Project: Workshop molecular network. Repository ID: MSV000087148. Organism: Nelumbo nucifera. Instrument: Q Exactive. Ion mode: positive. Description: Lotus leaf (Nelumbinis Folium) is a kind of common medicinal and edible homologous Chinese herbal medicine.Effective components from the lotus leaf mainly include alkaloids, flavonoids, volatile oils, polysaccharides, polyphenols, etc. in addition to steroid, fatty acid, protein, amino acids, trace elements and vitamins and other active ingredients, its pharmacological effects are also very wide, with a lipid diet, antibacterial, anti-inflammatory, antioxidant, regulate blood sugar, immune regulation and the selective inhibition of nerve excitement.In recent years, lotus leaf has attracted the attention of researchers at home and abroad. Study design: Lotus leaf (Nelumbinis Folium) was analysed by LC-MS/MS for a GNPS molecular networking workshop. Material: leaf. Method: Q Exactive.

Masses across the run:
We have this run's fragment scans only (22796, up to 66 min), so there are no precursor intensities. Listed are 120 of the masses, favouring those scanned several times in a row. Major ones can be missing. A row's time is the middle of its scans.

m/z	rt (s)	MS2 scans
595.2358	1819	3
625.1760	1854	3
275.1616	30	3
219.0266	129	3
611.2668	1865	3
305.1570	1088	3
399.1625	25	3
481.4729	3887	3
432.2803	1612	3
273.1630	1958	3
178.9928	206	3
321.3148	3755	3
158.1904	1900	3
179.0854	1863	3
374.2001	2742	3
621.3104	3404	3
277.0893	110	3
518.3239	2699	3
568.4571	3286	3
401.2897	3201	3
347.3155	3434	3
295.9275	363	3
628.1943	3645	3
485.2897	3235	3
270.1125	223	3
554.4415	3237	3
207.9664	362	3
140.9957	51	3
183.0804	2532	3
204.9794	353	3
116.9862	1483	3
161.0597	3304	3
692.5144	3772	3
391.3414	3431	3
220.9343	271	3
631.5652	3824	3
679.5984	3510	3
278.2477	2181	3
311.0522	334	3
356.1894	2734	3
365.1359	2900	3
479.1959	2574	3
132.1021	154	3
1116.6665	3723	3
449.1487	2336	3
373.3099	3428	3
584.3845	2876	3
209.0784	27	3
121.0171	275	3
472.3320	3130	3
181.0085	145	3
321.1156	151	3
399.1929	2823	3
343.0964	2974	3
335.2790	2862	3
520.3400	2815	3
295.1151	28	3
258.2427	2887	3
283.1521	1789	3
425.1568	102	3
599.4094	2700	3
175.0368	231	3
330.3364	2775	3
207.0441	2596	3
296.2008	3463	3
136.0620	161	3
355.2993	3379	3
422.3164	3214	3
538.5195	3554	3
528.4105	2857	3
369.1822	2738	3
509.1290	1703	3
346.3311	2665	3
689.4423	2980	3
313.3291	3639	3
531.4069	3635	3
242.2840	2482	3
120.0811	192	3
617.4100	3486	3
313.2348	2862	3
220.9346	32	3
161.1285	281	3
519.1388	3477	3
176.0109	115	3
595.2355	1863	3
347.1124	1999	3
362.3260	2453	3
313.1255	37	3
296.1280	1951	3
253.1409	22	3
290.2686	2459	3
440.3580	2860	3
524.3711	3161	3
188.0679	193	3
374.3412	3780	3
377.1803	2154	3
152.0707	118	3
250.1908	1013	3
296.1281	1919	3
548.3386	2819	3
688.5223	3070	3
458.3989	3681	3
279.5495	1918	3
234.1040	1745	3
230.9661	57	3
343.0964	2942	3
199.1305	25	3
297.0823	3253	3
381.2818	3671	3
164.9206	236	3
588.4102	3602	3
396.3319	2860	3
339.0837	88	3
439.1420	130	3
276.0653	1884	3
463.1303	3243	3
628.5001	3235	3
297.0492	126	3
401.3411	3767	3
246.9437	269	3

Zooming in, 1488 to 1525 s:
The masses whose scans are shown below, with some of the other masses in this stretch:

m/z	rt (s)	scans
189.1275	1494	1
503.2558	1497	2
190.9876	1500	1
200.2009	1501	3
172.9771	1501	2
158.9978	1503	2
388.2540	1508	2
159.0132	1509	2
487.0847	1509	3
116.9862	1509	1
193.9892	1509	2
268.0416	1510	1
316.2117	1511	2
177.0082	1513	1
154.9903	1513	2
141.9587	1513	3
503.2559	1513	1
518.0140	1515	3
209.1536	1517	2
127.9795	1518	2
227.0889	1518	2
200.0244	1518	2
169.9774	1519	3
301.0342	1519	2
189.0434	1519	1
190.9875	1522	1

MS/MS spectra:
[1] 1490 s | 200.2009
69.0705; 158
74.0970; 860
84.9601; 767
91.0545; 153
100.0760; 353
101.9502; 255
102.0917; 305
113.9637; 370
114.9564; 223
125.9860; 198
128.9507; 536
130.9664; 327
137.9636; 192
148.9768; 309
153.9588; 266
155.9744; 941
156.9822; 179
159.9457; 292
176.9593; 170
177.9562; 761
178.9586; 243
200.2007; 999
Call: C12H26NO+; most likely C12H25NO as [M+H]+. No structure assigned. Some main peaks are unassigned, so the spectrum may be mixed.

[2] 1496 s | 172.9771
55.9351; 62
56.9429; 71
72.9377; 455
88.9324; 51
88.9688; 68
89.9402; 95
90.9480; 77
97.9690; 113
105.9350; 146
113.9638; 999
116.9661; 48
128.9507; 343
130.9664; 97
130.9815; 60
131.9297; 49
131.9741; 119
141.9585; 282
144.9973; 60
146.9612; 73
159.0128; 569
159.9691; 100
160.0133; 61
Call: Likely inorganic or metal-containing ion.

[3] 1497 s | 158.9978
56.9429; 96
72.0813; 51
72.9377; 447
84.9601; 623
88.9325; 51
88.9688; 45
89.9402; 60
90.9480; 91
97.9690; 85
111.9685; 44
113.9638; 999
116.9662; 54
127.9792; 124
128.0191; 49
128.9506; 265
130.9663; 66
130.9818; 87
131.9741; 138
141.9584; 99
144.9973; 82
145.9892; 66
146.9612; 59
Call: Likely inorganic or metal-containing ion.

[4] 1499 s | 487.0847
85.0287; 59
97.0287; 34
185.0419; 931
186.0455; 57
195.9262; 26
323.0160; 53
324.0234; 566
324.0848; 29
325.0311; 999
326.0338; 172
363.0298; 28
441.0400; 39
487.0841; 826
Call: The ion is C21H20NaO12+. Class: Flavonoids.
Peak assignments:
  85.0287 C4H5O2+
  185.0419 C6H10NaO5+
  323.0160 C15H8NaO7+
  324.0234 C15H9NaO7+•
  487.0841 C21H20NaO12+ (precursor)

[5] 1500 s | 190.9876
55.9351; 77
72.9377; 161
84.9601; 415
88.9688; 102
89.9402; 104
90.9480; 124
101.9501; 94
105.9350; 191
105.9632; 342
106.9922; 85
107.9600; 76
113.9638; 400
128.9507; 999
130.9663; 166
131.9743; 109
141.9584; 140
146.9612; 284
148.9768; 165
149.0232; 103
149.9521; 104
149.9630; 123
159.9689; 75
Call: Likely inorganic or metal-containing ion.

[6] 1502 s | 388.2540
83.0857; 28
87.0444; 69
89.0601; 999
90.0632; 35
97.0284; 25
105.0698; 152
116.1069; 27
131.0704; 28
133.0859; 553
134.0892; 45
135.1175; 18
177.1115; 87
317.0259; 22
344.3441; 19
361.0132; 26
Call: Octaethylene glycol, OCCOCCOCCOCCOCCOCCOCCOCCO or a close isomer (C16H34O9, [M+NH4]+). Class: Organooxygen compounds.
Peak assignments:
  87.0444 C4H7O2+
  89.0601 C4H9O2+
  105.0698 C8H9+
  133.0859 C6H13O3+
  177.1115 C8H17O4+
Structure candidates for C16H34O9 [M+NH4]+, most likely first:
  Octaethylene glycol, OCCOCCOCCOCCOCCOCCOCCOCCO: 0.45
  something else: 0.55

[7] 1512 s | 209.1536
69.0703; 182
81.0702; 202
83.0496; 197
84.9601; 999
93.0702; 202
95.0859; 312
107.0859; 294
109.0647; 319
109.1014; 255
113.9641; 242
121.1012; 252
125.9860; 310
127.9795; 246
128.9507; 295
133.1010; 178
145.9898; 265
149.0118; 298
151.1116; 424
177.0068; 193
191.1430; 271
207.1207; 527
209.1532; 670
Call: The ion is C13H21O2+.

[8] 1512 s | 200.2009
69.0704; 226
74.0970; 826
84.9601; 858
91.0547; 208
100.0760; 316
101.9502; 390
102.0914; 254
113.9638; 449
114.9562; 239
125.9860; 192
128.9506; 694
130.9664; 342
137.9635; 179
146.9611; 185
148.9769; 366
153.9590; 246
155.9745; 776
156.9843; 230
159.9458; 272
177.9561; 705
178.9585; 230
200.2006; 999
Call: C12H26NO+; most likely C12H25NO as [M+H]+. No structure assigned. Some main peaks are unassigned, so the spectrum may be mixed.

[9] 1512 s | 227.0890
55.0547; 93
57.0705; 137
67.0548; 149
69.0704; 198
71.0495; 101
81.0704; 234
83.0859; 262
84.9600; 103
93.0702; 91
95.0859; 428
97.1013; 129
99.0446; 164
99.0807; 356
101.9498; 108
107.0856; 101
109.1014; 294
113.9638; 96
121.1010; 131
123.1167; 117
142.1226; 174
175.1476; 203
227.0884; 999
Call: C9H16NaO5+; most likely C9H16O5 as [M+Na]+. No structure assigned.
Peak assignments:
  55.0547 C4H7+
  57.0705 C4H9+
  67.0548 C5H7+
  69.0704 C5H9+
  71.0495 C4H7O+
  81.0704 C6H9+
  83.0859 C6H11+
  93.0702 C7H9+
  95.0859 C7H11+
  97.1013 C7H13+
  99.0446 C5H7O2+
  99.0807 C6H11O+
  107.0856 C8H11+
  109.1014 C8H13+
  227.0884 C9H16NaO5+ (precursor)

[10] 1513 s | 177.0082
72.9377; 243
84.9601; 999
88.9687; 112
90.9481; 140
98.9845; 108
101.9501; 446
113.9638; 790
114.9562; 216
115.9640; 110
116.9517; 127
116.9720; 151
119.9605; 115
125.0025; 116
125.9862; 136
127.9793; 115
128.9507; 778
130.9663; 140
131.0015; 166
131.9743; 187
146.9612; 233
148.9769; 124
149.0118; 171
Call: Likely inorganic or metal-containing ion.

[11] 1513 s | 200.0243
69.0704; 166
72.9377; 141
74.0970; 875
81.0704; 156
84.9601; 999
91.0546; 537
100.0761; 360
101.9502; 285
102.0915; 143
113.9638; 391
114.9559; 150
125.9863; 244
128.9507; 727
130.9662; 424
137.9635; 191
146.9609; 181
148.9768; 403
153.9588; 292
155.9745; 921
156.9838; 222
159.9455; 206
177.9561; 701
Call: Likely inorganic or metal-containing ion.

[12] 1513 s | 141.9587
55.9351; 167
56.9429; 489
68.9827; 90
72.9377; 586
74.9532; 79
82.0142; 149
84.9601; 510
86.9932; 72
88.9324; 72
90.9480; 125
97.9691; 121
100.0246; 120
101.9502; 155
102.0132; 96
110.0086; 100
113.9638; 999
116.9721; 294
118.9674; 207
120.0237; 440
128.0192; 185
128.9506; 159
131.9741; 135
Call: Likely inorganic or metal-containing ion.

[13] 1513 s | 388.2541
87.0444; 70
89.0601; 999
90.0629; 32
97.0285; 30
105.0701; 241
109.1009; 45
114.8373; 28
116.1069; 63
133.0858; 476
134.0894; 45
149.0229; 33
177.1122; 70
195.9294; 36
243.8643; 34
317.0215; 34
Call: Likely Octaethylene glycol, OCCOCCOCCOCCOCCOCCOCCOCCO or a close isomer (C16H34O9, [M+NH4]+). Class: Organooxygen compounds.
Peak assignments:
  87.0444 C4H7O2+
  89.0601 C4H9O2+
  105.0701 C8H9+
  109.1009 C8H13+
  133.0858 C6H13O3+
  177.1122 C8H17O4+
Structure candidates for C16H34O9 [M+NH4]+, most likely first:
  Octaethylene glycol, OCCOCCOCCOCCOCCOCCOCCOCCO: 0.44
  something else: 0.56

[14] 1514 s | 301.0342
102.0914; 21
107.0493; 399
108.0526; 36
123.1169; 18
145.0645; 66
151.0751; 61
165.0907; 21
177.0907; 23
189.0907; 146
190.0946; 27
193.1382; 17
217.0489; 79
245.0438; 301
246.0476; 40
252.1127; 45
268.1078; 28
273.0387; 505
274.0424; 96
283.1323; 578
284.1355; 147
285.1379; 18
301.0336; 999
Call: C15H9O7+; most likely C15H8O7 as [M+H]+. No structure assigned.

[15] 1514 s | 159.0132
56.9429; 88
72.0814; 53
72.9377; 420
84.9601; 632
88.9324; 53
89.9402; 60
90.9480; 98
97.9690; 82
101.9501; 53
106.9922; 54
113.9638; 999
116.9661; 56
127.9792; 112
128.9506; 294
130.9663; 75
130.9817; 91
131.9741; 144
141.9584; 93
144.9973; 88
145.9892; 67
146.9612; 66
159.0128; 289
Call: Likely inorganic or metal-containing ion.

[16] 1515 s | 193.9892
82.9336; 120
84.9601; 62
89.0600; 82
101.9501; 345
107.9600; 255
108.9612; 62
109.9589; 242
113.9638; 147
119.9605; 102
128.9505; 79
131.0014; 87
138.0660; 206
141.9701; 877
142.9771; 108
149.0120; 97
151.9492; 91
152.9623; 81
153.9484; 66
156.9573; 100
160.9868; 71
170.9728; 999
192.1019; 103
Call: Likely inorganic or metal-containing ion.

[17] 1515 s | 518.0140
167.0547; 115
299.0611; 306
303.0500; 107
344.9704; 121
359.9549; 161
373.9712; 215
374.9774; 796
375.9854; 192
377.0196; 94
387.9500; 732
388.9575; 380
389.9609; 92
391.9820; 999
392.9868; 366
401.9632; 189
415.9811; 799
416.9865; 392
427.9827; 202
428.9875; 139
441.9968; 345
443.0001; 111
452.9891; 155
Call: Likely inorganic or metal-containing ion.

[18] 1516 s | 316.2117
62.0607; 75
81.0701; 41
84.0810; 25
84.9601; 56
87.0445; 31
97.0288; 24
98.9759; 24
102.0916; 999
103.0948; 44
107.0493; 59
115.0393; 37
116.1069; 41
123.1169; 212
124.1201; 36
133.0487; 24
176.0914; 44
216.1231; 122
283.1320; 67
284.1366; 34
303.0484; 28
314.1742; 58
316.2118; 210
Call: [M+H]+ of C16H29NO5; a weak lead is COC(=O)CCC(=O)OCCN1C(C)(C)CC(O)CC1(C)C or something close to it.
Peak assignments:
  62.0607 C2H8NO+
  81.0701 C6H9+
  102.0916 C5H12NO+
  107.0493 C7H7O+
  116.1069 C6H14NO+
  123.1169 C9H15+
  176.0914 C7H14NO4+
  216.1231 C10H18NO4+
  316.2118 C16H30NO5+ (precursor)
Structure candidates for C16H29NO5 [M+H]+, most likely first:
  COC(=O)CCC(=O)OCCN1C(C)(C)CC(O)CC1(C)C: 0.21
  C=C(CC(=O)OC)OOCCN1C(C)(C)CC(O)CC1(C)C: 0.06
  COC(=O)CCC(=O)OCCN1C(C)(C)CCC(O)C1(C)C: 0.05
  COC(=O)CCC(=O)OC1CC(C)(C)N(CCO)C(C)(C)C1 (in silico): 0.03
  something else: 0.65

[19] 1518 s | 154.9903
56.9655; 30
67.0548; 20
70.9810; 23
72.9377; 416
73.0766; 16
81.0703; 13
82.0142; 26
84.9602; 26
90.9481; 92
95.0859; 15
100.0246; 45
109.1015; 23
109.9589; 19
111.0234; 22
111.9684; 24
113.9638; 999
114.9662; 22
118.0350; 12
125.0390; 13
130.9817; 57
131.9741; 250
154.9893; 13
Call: Likely inorganic or metal-containing ion.

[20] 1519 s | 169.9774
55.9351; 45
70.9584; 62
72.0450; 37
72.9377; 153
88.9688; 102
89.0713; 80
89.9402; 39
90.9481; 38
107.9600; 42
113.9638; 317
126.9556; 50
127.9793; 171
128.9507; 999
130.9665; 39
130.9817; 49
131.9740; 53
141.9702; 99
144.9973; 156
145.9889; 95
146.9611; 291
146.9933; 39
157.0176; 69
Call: Likely inorganic or metal-containing ion.

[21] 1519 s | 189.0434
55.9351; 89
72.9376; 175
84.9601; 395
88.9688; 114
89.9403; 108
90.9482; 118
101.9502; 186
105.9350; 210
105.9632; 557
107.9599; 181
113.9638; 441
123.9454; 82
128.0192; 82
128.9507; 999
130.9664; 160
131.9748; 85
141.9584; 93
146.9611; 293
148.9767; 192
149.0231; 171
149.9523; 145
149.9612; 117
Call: Reads as iron adduct ion (FeC4H13N4O+).

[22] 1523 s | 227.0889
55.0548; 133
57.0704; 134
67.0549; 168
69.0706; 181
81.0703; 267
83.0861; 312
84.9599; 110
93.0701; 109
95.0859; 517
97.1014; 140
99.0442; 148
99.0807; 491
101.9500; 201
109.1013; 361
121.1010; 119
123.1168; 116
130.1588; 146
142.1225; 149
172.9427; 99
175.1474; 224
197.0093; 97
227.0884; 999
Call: C9H16NaO5+; most likely C9H16O5 as [M+Na]+. No structure assigned.
Peak assignments:
  55.0548 C4H7+
  57.0704 C4H9+
  67.0549 C5H7+
  69.0706 C5H9+
  81.0703 C6H9+
  83.0861 C6H11+
  93.0701 C7H9+
  95.0859 C7H11+
  97.1014 C7H13+
  99.0442 C5H7O2+
  99.0807 C6H11O+
  109.1013 C8H13+
  227.0884 C9H16NaO5+ (precursor)

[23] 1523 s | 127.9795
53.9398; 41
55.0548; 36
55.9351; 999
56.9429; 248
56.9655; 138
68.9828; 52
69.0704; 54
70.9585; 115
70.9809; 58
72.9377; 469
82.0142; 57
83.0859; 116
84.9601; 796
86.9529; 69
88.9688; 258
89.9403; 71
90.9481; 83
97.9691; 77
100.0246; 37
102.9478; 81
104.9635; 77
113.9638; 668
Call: Likely inorganic or metal-containing ion.

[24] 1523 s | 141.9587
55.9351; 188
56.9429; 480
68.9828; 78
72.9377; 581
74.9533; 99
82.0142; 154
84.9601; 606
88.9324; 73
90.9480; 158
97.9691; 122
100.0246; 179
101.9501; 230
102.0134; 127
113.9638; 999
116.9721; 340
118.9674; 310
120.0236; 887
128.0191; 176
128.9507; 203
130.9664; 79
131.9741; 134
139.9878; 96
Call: Likely inorganic or metal-containing ion.

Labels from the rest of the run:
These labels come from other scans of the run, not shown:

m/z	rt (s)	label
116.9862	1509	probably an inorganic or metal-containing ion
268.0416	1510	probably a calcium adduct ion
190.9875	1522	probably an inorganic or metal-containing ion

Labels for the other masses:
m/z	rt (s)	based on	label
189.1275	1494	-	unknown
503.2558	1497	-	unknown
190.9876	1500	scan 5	probably an inorganic or metal-containing ion
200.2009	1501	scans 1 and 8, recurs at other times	probably C12H25NO [M+H]+ (the spectrum may be mixed) (perhaps background, or a peak's tail)
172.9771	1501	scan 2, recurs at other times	probably an inorganic or metal-containing ion (perhaps background, or a peak's tail)
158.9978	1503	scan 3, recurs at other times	probably an inorganic or metal-containing ion (perhaps background, or a peak's tail)
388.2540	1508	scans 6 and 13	Octaethylene glycol or an isomer, C16H34O9 [M+NH4]+, usually a lab contaminant
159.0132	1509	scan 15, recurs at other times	probably an inorganic or metal-containing ion (perhaps background, or a peak's tail)
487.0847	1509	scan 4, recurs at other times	C21H20NaO12+ (perhaps background, or a peak's tail)
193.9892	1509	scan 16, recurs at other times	probably an inorganic or metal-containing ion (perhaps background, or a peak's tail)
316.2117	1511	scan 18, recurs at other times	tentatively COC(=O)CCC(=O)OCCN1C(C)(C)CC(O)CC1(C)C or an isomer, C16H29NO5 [M+H]+, usually a lab contaminant (perhaps background, or a peak's tail)
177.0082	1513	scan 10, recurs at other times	probably an inorganic or metal-containing ion (perhaps background, or a peak's tail)
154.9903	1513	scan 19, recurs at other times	probably an inorganic or metal-containing ion (perhaps background, or a peak's tail)
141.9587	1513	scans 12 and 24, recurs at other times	probably an inorganic or metal-containing ion (perhaps background, or a peak's tail)
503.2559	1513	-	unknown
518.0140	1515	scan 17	probably an inorganic or metal-containing ion
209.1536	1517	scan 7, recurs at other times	probably C13H21O2+ (perhaps background, or a peak's tail)
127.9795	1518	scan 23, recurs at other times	probably an inorganic or metal-containing ion (perhaps background, or a peak's tail)
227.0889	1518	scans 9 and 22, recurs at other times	probably C9H16O5 [M+Na]+ (perhaps background, or a peak's tail)
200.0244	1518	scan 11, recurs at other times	probably an inorganic or metal-containing ion (perhaps background, or a peak's tail)
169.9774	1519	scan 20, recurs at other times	probably an inorganic or metal-containing ion (perhaps background, or a peak's tail)
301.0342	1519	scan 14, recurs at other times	probably C15H8O7 [M+H]+ (perhaps background, or a peak's tail)
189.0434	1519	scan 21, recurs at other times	probably an iron adduct ion (perhaps background, or a peak's tail)